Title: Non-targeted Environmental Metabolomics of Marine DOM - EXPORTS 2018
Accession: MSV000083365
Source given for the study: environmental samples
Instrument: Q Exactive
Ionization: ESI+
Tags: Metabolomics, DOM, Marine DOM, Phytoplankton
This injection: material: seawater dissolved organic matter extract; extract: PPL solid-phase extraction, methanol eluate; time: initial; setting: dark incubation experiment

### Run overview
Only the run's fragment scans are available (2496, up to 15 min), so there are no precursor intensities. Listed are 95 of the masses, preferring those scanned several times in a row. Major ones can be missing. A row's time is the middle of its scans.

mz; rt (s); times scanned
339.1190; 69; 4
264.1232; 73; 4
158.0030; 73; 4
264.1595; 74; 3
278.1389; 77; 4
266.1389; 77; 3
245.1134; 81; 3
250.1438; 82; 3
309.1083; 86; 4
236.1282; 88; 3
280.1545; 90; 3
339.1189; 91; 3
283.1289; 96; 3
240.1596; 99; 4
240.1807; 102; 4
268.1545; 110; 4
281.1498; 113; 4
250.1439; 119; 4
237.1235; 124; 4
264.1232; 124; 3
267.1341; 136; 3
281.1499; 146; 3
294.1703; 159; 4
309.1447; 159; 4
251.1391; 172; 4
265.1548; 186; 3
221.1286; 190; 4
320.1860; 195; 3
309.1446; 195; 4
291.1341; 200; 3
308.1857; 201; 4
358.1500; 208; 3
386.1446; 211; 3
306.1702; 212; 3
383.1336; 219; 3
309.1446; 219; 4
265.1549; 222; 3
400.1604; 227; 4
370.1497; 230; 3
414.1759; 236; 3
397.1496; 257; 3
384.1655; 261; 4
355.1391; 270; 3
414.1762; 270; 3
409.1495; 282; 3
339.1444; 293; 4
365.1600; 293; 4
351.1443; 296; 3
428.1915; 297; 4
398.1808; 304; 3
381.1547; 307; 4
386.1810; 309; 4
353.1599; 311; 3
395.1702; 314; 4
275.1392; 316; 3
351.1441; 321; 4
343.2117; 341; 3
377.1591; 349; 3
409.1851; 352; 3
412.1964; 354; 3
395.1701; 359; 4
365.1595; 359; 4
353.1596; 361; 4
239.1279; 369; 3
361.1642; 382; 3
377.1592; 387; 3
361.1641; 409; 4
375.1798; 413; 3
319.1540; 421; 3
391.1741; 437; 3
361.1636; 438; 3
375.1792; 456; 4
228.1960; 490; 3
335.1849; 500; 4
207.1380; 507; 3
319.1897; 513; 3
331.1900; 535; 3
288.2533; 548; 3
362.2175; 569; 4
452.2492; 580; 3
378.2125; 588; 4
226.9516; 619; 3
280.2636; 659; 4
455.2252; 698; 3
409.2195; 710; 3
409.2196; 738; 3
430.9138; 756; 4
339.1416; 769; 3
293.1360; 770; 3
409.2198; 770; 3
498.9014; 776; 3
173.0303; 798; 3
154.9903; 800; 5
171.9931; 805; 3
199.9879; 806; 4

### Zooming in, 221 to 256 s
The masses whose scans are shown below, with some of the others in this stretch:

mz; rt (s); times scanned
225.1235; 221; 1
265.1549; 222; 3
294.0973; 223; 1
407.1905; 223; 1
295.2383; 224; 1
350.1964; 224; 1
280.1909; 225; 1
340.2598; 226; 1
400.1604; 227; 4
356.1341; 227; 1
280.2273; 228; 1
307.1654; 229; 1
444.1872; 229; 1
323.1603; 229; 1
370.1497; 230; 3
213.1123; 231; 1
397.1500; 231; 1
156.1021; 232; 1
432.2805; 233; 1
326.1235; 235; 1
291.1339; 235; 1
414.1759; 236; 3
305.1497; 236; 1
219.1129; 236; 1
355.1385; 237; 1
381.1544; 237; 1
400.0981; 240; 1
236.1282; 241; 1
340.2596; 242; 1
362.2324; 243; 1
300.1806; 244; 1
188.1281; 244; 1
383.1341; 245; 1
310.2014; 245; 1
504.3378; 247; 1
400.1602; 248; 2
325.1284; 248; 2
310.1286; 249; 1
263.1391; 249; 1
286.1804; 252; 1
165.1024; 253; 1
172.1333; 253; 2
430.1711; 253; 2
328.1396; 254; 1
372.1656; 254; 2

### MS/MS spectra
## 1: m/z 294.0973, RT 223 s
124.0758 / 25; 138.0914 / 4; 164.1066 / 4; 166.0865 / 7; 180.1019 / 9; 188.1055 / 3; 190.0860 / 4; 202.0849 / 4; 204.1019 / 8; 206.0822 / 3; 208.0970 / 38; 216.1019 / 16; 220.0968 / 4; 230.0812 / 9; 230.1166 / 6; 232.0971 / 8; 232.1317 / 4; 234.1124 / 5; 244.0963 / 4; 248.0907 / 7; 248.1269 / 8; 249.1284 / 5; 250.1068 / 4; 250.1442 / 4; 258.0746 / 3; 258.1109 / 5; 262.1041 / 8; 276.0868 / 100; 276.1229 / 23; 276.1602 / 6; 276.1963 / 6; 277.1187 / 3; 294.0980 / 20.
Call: Ion C14H16NO6+, likely [M+H]+ of C14H15NO6; structure open. Estimated probability 0.71.
Assigned peaks: m/z 124.0758 C7H10NO+ loss of C7H6O5; m/z 166.0865 C9H12NO2+ loss of C5H4O4; m/z 180.1019 C10H14NO2+ loss of C4H2O4; m/z 190.0860 C11H12NO2+ loss of C3H4O4; m/z 204.1019 C12H14NO2+ loss of C2H2O4; m/z 208.0970 C11H14NO3+ loss of C3H2O3; m/z 216.1019 C13H14NO2+ loss of CH2O4; m/z 220.0968 C12H14NO3+ loss of C2H2O3; m/z 230.0812 C13H12NO3+ loss of CH2O2 + H2O; m/z 232.0971 C13H14NO3+ loss of CH2O3; m/z 276.0868 C14H14NO5+ loss of H2O; m/z 294.0980 precursor

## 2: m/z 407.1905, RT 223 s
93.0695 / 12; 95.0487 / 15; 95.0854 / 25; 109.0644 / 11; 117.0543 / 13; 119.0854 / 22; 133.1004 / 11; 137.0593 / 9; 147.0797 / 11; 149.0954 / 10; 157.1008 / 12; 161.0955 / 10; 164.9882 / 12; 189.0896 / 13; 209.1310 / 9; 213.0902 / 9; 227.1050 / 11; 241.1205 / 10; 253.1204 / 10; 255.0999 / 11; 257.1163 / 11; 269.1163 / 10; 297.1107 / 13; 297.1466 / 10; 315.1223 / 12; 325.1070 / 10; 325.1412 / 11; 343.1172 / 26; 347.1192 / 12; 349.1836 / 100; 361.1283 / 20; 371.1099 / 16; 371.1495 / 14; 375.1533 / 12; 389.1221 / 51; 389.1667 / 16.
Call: Probably not a sample metabolite as such: calcium adduct ion, CaC16H35N2O5S+. Estimated probability 0.70.

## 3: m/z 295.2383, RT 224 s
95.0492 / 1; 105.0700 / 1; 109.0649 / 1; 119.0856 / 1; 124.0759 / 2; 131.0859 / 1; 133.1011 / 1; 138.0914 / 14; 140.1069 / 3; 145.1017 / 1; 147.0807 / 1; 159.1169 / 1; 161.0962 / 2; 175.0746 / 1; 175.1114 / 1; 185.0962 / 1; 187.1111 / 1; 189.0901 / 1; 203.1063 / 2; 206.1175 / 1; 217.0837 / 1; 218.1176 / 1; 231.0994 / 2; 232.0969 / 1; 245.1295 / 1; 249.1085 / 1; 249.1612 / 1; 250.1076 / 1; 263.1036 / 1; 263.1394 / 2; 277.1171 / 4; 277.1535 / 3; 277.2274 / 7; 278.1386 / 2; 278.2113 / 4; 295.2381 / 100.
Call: Ion formula probably C17H31N2O2+. Estimated probability 0.75.
Assigned peaks: m/z 95.0492 C6H7O+; m/z 105.0700 C8H9+ loss of C9H22N2O2; m/z 109.0649 C7H9O+ loss of C10H22N2O; m/z 119.0856 C9H11+ loss of C8H20N2O2; m/z 124.0759 C7H10NO+ loss of C10H21NO; m/z 131.0859 C10H11+; m/z 133.1011 C10H13+ loss of C7H18N2O2; m/z 138.0914 C8H12NO+ loss of C9H19NO; m/z 140.1069 C8H14NO+ loss of C9H17NO; m/z 145.1017 C11H13+; m/z 147.0807 C10H11O+; m/z 159.1169 C12H15+; m/z 161.0962 C11H13O+; m/z 277.2274 C17H29N2O+ loss of H2O; m/z 278.2113 C17H28NO2+ loss of NH3; m/z 295.2381 precursor

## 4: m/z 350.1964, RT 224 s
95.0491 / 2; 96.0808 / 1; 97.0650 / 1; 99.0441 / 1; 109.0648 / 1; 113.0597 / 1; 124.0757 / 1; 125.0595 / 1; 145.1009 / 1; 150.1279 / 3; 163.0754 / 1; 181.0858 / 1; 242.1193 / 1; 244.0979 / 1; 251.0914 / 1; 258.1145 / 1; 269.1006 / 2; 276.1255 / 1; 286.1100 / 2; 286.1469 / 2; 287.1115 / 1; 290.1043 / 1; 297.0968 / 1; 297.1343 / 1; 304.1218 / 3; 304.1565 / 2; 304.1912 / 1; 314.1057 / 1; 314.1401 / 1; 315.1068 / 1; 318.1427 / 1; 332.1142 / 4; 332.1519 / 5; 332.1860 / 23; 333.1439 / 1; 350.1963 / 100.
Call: Ion formula probably C19H28NO5+. A better scan would help confirm this. Estimated probability 0.79.
Assigned peaks: m/z 95.0491 C6H7O+; m/z 96.0808 C6H10N+; m/z 97.0650 C6H9O+; m/z 99.0441 C5H7O2+; m/z 109.0648 C7H9O+; m/z 113.0597 C6H9O2+; m/z 124.0757 C7H10NO+; m/z 125.0595 C7H9O2+; m/z 145.1009 C11H13+; m/z 150.1279 C10H16N+; m/z 163.0754 C10H11O2+ loss of C9H17NO3; m/z 181.0858 C10H13O3+ loss of C9H15NO2; m/z 251.0914 C13H15O5+ loss of C6H13N; m/z 304.1912 C18H26NO3+ loss of CH2O2; m/z 332.1860 C19H26NO4+ loss of H2O; m/z 350.1963 precursor

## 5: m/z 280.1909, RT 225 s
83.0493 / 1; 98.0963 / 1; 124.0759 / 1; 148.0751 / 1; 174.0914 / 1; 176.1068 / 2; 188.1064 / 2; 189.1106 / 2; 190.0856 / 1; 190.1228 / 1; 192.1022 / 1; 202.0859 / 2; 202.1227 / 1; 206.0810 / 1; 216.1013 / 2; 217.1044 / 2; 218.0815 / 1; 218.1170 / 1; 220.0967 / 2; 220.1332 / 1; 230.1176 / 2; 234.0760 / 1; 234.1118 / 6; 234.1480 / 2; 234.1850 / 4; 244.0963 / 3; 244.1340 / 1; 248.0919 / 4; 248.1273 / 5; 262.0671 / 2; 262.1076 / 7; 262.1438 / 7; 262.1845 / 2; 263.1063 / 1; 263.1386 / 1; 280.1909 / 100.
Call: Ion formula probably C16H26NO3+.

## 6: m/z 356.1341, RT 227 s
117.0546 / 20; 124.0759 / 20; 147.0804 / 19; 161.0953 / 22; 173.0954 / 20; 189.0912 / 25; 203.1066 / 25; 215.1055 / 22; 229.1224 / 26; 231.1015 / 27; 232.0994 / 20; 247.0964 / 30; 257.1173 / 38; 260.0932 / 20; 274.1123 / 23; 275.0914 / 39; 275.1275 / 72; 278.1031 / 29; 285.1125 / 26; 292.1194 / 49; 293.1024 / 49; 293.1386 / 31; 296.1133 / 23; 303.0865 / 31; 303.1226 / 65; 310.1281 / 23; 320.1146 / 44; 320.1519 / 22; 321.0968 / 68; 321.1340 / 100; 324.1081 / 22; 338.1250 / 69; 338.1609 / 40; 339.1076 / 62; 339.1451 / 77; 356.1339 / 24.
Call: Composition C16H22NO8+; not identified further.

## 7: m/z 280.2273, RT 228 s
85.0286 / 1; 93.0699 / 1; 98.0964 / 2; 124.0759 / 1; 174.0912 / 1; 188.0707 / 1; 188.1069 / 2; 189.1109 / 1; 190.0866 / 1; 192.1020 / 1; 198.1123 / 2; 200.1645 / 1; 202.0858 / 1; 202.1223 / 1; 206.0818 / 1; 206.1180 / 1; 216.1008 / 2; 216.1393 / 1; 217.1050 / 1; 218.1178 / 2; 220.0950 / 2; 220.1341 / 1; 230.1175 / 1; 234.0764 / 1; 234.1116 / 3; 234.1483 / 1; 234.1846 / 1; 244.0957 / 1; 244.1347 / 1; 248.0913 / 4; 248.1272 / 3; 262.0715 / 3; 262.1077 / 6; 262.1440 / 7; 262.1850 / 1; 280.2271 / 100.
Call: Ion formula probably C17H30NO2+. The call may need more than this one scan.

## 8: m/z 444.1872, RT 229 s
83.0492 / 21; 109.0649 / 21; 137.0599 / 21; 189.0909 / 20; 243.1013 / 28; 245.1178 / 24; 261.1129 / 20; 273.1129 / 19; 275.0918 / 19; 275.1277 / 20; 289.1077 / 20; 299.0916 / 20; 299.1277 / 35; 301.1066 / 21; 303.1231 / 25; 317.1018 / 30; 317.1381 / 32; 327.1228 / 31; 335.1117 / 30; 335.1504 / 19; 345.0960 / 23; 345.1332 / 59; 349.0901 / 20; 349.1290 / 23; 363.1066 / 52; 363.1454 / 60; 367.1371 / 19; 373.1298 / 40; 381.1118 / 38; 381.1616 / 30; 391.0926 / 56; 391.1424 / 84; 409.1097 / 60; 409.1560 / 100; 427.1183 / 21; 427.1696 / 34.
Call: Ion C20H30NO10+, likely [M+NH4]+ of C20H26O10; structure open. Estimated probability 0.95.
Assigned peaks: m/z 83.0492 C5H7O+; m/z 109.0649 C7H9O+; m/z 137.0599 C8H9O2+; m/z 189.0909 C12H13O2+; m/z 243.1013 C15H15O3+; m/z 245.1178 C15H17O3+ loss of C5H13NO7; m/z 261.1129 C15H17O4+ loss of C5H13NO6; m/z 275.1277 C16H19O4+ loss of C4H11NO6; m/z 299.0916 C17H15O5+; m/z 299.1277 C18H19O4+; m/z 301.1066 C17H17O5+; m/z 303.1231 C17H19O5+; m/z 317.1018 C17H17O6+; m/z 317.1381 C18H21O5+; m/z 327.1228 C19H19O5+; m/z 335.1117 C17H19O7+; m/z 345.0960 C18H17O7+; m/z 345.1332 C19H21O6+; m/z 349.1290 C18H21O7+; m/z 363.1066 C18H19O8+

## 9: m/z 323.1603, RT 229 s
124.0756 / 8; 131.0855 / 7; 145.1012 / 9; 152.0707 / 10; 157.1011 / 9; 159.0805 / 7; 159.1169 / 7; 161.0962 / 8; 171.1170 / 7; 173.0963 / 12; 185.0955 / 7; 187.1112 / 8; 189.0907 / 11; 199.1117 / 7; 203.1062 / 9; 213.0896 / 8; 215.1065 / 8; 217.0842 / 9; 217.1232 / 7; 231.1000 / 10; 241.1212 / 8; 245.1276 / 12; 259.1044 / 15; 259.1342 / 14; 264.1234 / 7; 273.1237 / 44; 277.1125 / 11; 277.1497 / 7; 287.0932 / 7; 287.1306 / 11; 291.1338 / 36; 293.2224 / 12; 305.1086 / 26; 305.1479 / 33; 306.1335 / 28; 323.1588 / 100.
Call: Ion formula probably C16H23N2O5+. Estimated probability 0.81.
Assigned peaks: m/z 124.0756 C7H10NO+ loss of C9H13NO4; m/z 131.0855 C10H11+ loss of C6H12N2O5; m/z 145.1012 C11H13+ loss of C5H10N2O5; m/z 152.0707 C8H10NO2+ loss of C8H13NO3; m/z 157.1011 C12H13+ loss of C4H10N2O5; m/z 159.0805 C11H11O+ loss of C5H12N2O4; m/z 159.1169 C12H15+ loss of C4H8N2O5; m/z 161.0962 C11H13O+ loss of C5H10N2O4; m/z 171.1170 C13H15+ loss of C3H8N2O5; m/z 173.0963 C12H13O+ loss of C4H10N2O4; m/z 185.0955 C13H13O+ loss of C3H10N2O4; m/z 187.1112 C13H15O+ loss of C3H8N2O4; m/z 189.0907 C12H13O2+ loss of C4H10N2O3; m/z 199.1117 C14H15O+ loss of C2H8N2O4; m/z 203.1062 C13H15O2+ loss of C3H8N2O3; m/z 215.1065 C14H15O2+ loss of C2H8N2O3; m/z 217.1232 C14H17O2+ loss of C2H6N2O3; m/z 245.1276 C14H17N2O2+ loss of C2H6O3; m/z 264.1234 C14H18NO4+ loss of C2H5NO; m/z 273.1237 C15H17N2O3+; m/z 291.1338 C15H19N2O4+ loss of CH4O; m/z 306.1335 C16H20NO5+ loss of NH3; m/z 323.1588 precursor

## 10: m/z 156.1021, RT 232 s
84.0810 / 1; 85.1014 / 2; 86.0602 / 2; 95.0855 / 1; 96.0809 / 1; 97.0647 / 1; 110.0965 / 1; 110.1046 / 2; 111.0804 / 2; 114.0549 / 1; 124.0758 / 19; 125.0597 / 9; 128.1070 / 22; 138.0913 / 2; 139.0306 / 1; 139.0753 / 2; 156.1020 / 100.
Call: Ion C8H14NO2+, likely [M+H]+ of C8H13NO2; structure open. Estimated probability 0.79.
Assigned peaks: m/z 85.1014 C6H13+ loss of C2HNO2; m/z 86.0602 C4H8NO+ loss of C4H6O; m/z 96.0809 C6H10N+ loss of C2H4O2; m/z 97.0647 C6H9O+ loss of C2H5NO; m/z 110.0965 C7H12N+ loss of CH2O2; m/z 111.0804 C7H11O+ loss of CH3NO; m/z 124.0758 C7H10NO+ loss of CH4O; m/z 125.0597 C7H9O2+ loss of CH5N; m/z 128.1070 C7H14NO+ loss of CO; m/z 138.0913 C8H12NO+ loss of H2O; m/z 139.0753 C8H11O2+ loss of NH3; m/z 156.1020 precursor

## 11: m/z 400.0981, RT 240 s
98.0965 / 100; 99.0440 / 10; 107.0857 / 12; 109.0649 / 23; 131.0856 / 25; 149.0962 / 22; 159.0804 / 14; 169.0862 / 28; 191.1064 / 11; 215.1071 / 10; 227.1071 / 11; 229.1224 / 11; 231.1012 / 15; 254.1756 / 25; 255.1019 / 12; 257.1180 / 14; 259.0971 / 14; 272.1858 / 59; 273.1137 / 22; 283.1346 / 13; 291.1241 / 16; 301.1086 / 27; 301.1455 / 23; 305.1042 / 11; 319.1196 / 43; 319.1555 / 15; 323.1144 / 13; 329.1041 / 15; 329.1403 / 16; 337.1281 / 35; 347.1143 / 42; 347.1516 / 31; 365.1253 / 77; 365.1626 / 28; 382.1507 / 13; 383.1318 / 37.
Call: Fragments with one fitting formula: 169.0862 C9H13O3+, 149.0962 C10H13O+, 131.0856 C10H11+, 109.0649 C7H9O+, 107.0857 C8H11+, 99.0440 C5H7O2+, 98.0965 C6H12N+. Formula: undetermined. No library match.

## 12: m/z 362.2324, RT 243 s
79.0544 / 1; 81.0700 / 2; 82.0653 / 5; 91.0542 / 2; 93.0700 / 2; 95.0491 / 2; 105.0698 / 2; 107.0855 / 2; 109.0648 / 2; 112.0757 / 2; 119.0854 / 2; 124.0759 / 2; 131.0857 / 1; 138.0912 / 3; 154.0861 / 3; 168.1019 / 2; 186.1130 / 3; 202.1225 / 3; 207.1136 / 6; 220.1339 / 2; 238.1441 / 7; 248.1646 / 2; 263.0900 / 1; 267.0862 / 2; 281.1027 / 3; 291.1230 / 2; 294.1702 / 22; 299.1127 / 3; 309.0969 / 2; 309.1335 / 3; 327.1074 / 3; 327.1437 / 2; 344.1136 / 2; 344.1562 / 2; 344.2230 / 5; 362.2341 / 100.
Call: Ion C21H32NO4+, likely [M+H]+ of C21H31NO4; structure open. Estimated probability 0.80.
Assigned peaks: m/z 79.0544 C6H7+; m/z 81.0700 C6H9+; m/z 82.0653 C5H8N+; m/z 91.0542 C7H7+; m/z 93.0700 C7H9+; m/z 95.0491 C6H7O+; m/z 105.0698 C8H9+; m/z 107.0855 C8H11+; m/z 109.0648 C7H9O+; m/z 112.0757 C6H10NO+; m/z 119.0854 C9H11+; m/z 124.0759 C7H10NO+; m/z 131.0857 C10H11+; m/z 138.0912 C8H12NO+; m/z 154.0861 C8H12NO2+; m/z 168.1019 C9H14NO2+ loss of C12H18O2; m/z 186.1130 C9H16NO3+ loss of C12H16O; m/z 202.1225 C13H16NO+ loss of C8H16O3; m/z 220.1339 C13H18NO2+ loss of C8H14O2; m/z 238.1441 C13H20NO3+ loss of C8H12O; m/z 248.1646 C15H22NO2+ loss of C6H10O2; m/z 294.1702 C16H24NO4+ loss of C5H8; m/z 344.2230 C21H30NO3+ loss of H2O; m/z 362.2341 precursor

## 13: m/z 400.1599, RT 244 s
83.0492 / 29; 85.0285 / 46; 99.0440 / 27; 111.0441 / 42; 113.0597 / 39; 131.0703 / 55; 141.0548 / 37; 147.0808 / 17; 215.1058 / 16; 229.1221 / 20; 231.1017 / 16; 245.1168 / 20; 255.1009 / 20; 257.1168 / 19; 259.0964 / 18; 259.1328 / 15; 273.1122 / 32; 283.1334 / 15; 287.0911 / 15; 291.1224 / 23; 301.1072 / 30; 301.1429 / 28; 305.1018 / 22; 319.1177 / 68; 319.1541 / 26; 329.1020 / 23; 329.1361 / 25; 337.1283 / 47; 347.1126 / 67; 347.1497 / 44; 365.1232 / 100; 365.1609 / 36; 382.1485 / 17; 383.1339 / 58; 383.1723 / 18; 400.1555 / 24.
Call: Composition C18H26NO9+; not identified further. Estimated probability 1.00.
Assigned peaks: m/z 83.0492 C5H7O+; m/z 85.0285 C4H5O2+; m/z 99.0440 C5H7O2+; m/z 111.0441 C6H7O2+; m/z 113.0597 C6H9O2+; m/z 131.0703 C6H11O3+; m/z 141.0548 C7H9O3+; m/z 147.0808 C10H11O+; m/z 215.1058 C14H15O2+ loss of C4H11NO7; m/z 229.1221 C15H17O2+ loss of C3H9NO7; m/z 231.1017 C14H15O3+ loss of C4H11NO6; m/z 245.1168 C15H17O3+ loss of C3H9NO6; m/z 255.1009 C16H15O3+; m/z 257.1168 C16H17O3+; m/z 259.0964 C15H15O4+; m/z 259.1328 C16H19O3+ loss of C2H7NO6; m/z 273.1122 C16H17O4+; m/z 287.0911 C16H15O5+; m/z 291.1224 C16H19O5+ loss of C2H7NO4; m/z 301.1072 C17H17O5+; m/z 305.1018 C16H17O6+; m/z 319.1177 C17H19O6+; m/z 329.1020 C18H17O6+; m/z 337.1283 C17H21O7+ loss of CH5NO2; m/z 347.1126 C18H19O7+ loss of 2 H2O + NH3; m/z 365.1232 C18H21O8+ loss of H2O + NH3; m/z 383.1339 C18H23O9+ loss of NH3

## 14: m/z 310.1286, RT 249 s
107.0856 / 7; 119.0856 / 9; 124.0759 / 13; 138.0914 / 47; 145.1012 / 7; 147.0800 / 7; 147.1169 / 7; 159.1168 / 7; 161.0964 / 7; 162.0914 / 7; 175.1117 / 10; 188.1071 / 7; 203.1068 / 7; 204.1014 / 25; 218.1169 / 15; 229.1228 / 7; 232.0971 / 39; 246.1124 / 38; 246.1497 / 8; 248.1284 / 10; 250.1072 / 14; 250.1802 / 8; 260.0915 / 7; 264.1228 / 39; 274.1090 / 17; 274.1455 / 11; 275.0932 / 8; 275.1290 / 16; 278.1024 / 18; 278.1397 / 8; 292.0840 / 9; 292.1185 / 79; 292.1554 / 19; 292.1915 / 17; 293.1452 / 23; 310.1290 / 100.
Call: Ion C15H20NO6+, likely [M+H]+ of C15H19NO6; structure open. Estimated probability 0.87.
Assigned peaks: m/z 107.0856 C8H11+; m/z 119.0856 C9H11+ loss of C6H9NO6; m/z 124.0759 C7H10NO+ loss of C8H10O5; m/z 138.0914 C8H12NO+ loss of C7H8O5; m/z 145.1012 C11H13+ loss of C4H7NO6; m/z 147.0800 C10H11O+ loss of C5H9NO5; m/z 147.1169 C11H15+ loss of C4H5NO6; m/z 159.1168 C12H15+ loss of C3H5NO6; m/z 161.0964 C11H13O+ loss of C4H7NO5; m/z 162.0914 C10H12NO+ loss of C5H8O5; m/z 175.1117 C12H15O+ loss of C3H5NO5; m/z 188.1071 C12H14NO+ loss of C3H6O5; m/z 203.1068 C13H15O2+ loss of C2H5NO4; m/z 204.1014 C12H14NO2+ loss of C3H6O4; m/z 218.1169 C13H16NO2+ loss of C2H4O4; m/z 232.0971 C13H14NO3+ loss of C2H6O3; m/z 246.1124 C14H16NO3+ loss of CH2O2 + H2O; m/z 248.1284 C14H18NO3+ loss of CH2O3; m/z 250.1072 C13H16NO4+ loss of C2H4O2; m/z 260.0915 C14H14NO4+; m/z 264.1228 C14H18NO4+ loss of CH2O2; m/z 278.1024 C14H16NO5+ loss of CH4O; m/z 292.1185 C15H18NO5+ loss of H2O; m/z 310.1290 precursor

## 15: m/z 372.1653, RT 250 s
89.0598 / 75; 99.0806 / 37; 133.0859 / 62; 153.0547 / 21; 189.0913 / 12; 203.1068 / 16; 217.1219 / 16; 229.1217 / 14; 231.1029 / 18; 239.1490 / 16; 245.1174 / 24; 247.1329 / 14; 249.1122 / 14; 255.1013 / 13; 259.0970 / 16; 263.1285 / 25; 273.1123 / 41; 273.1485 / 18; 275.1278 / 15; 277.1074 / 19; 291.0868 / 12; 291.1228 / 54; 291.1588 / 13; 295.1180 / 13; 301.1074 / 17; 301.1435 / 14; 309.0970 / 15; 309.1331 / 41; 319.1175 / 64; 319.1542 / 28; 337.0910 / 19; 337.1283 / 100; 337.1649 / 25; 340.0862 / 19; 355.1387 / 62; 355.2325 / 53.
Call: Ion C17H26NO8+, likely [M+NH4]+ of C17H22O8; structure open. Estimated probability 0.98.
Assigned peaks: m/z 89.0598 C4H9O2+; m/z 99.0806 C6H11O+; m/z 133.0859 C6H13O3+; m/z 153.0547 C8H9O3+; m/z 189.0913 C12H13O2+ loss of C5H13NO6; m/z 203.1068 C13H15O2+ loss of C4H11NO6; m/z 217.1219 C14H17O2+ loss of C3H9NO6; m/z 229.1217 C15H17O2+; m/z 245.1174 C15H17O3+; m/z 247.1329 C15H19O3+ loss of C2H7NO5; m/z 249.1122 C14H17O4+ loss of C3H9NO4; m/z 255.1013 C16H15O3+; m/z 259.0970 C15H15O4+; m/z 263.1285 C15H19O4+ loss of C2H7NO4; m/z 273.1123 C16H17O4+; m/z 275.1278 C16H19O4+; m/z 277.1074 C15H17O5+; m/z 291.0868 C15H15O6+; m/z 291.1228 C16H19O5+; m/z 295.1180 C15H19O6+ loss of C2H7NO2; m/z 301.1074 C17H17O5+; m/z 309.0970 C15H17O7+; m/z 309.1331 C16H21O6+ loss of CH5NO2; m/z 319.1175 C17H19O6+ loss of 2 H2O + NH3; m/z 337.1283 C17H21O7+ loss of H2O + NH3; m/z 355.1387 C17H23O8+ loss of NH3

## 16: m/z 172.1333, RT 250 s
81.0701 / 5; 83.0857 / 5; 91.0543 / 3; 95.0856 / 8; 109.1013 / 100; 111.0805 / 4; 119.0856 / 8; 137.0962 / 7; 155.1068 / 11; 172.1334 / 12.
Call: Ion C9H18NO2+, likely [M+NH4]+ of C9H14O2; structure open. Estimated probability 0.83.
Assigned peaks: m/z 81.0701 C6H9+ loss of C3H9NO2; m/z 83.0857 C6H11+ loss of C3H7NO2; m/z 95.0856 C7H11+ loss of C2H7NO2; m/z 109.1013 C8H13+ loss of CH5NO2; m/z 111.0805 C7H11O+ loss of C2H7NO; m/z 119.0856 C9H11+ loss of 2 H2O + NH3; m/z 137.0962 C9H13O+ loss of H2O + NH3; m/z 155.1068 C9H15O2+ loss of NH3; m/z 172.1334 precursor

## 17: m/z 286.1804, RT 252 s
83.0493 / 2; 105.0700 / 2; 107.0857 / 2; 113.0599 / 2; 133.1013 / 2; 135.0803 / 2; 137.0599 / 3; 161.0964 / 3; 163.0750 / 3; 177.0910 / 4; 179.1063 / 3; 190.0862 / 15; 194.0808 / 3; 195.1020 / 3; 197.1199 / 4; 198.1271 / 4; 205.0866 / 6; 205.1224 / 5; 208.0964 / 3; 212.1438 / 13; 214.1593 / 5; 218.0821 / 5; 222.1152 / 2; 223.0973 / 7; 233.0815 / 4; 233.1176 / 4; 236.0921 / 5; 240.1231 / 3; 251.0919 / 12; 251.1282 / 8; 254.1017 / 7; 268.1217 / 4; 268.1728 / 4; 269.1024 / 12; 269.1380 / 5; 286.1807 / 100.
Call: Ion formula probably C18H24NO2+.

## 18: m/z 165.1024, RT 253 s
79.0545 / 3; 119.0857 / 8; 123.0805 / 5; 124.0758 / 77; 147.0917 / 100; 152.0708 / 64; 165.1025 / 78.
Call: Composition C9H13N2O+; not identified further. Estimated probability 1.00. Class: Pyridines and derivatives.
Assigned peaks: m/z 124.0758 C7H10NO+ loss of C2H3N; m/z 147.0917 C9H11N2+ loss of H2O; m/z 165.1025 precursor

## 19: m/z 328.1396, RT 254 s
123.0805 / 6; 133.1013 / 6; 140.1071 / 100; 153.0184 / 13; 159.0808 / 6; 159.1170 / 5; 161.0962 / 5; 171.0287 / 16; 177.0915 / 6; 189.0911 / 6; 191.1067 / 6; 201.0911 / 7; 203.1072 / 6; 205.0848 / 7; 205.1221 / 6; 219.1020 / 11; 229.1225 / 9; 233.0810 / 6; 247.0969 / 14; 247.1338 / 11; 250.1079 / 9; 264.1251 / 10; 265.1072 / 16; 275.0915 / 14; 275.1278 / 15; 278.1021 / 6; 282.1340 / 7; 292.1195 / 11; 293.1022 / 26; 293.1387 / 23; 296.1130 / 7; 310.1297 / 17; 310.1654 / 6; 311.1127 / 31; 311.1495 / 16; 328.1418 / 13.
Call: Composition C15H22NO7+; not identified further. Estimated probability 1.00.
Assigned peaks: m/z 133.1013 C10H13+ loss of C5H9NO7; m/z 140.1071 C8H14NO+ loss of C7H8O6; m/z 153.0184 C7H5O4+ loss of C8H17NO3; m/z 159.0808 C11H11O+ loss of C4H11NO6; m/z 159.1170 C12H15+ loss of C3H7NO7; m/z 161.0962 C11H13O+ loss of C4H9NO6; m/z 171.0287 C7H7O5+ loss of C8H15NO2; m/z 177.0915 C11H13O2+ loss of C4H9NO5; m/z 189.0911 C12H13O2+ loss of C3H9NO5; m/z 191.1067 C12H15O2+ loss of C3H7NO5; m/z 201.0911 C13H13O2+; m/z 203.1072 C13H15O2+ loss of C2H7NO5; m/z 205.1221 C13H17O2+ loss of C2H5NO5; m/z 219.1020 C13H15O3+ loss of C2H7NO4; m/z 233.0810 C13H13O4+; m/z 247.0969 C14H15O4+; m/z 250.1079 C13H16NO4+ loss of C2H6O3; m/z 265.1072 C14H17O5+ loss of CH5NO2; m/z 275.0915 C15H15O5+ loss of 2 H2O + NH3; m/z 278.1021 C14H16NO5+; m/z 282.1340 C14H20NO5+ loss of CH2O2; m/z 293.1022 C15H17O6+ loss of H2O + NH3; m/z 296.1130 C14H18NO6+ loss of CH4O; m/z 311.1127 C15H19O7+ loss of NH3; m/z 328.1418 precursor

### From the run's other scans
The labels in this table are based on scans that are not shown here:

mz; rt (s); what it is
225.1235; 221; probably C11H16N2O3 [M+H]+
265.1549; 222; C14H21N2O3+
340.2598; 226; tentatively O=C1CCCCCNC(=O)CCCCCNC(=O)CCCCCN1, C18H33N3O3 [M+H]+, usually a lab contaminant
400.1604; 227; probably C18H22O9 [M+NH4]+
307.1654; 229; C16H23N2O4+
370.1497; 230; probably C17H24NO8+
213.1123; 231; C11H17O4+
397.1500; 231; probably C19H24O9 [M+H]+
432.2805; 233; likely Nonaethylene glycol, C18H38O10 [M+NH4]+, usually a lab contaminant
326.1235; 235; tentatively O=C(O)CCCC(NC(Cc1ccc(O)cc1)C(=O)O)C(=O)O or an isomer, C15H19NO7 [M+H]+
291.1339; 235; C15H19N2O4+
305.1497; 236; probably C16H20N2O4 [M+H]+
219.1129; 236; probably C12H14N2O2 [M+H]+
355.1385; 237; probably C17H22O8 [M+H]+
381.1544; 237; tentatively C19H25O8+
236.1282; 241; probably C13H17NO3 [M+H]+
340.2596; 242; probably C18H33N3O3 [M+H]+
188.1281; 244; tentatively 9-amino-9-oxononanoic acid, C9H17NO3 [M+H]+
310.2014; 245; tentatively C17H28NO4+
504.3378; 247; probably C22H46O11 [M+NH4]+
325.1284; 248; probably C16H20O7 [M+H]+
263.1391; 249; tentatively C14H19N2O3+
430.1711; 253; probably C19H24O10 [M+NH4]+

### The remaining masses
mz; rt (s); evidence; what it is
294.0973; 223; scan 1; probably C14H15NO6 [M+H]+
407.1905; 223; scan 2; probably a calcium adduct ion
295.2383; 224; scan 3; tentatively C17H31N2O2+
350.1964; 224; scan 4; tentatively C19H28NO5+
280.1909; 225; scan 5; tentatively C16H26NO3+
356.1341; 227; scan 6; probably C16H22NO8+
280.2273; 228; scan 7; tentatively C17H30NO2+
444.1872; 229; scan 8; probably C20H26O10 [M+NH4]+
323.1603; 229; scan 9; tentatively C16H23N2O5+
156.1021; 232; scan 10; probably C8H13NO2 [M+H]+
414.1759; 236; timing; probably [M+NH4]+ of the molecule that gives 397.1500 (C19H24O9)
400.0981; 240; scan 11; no label
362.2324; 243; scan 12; probably C21H31NO4 [M+H]+
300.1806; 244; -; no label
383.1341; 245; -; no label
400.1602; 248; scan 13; C18H26NO9+
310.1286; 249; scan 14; probably C15H19NO6 [M+H]+
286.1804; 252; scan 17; tentatively C18H24NO2+
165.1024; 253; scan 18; C9H13N2O+
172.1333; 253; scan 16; probably C9H14O2 [M+NH4]+
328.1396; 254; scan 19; C15H22NO7+
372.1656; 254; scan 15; probably C17H22O8 [M+NH4]+

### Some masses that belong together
- At 231 s, 2 masses probably come from one molecule, C19H24O9: 397.1500 [M+H]+ and 414.1759 [M+NH4]+.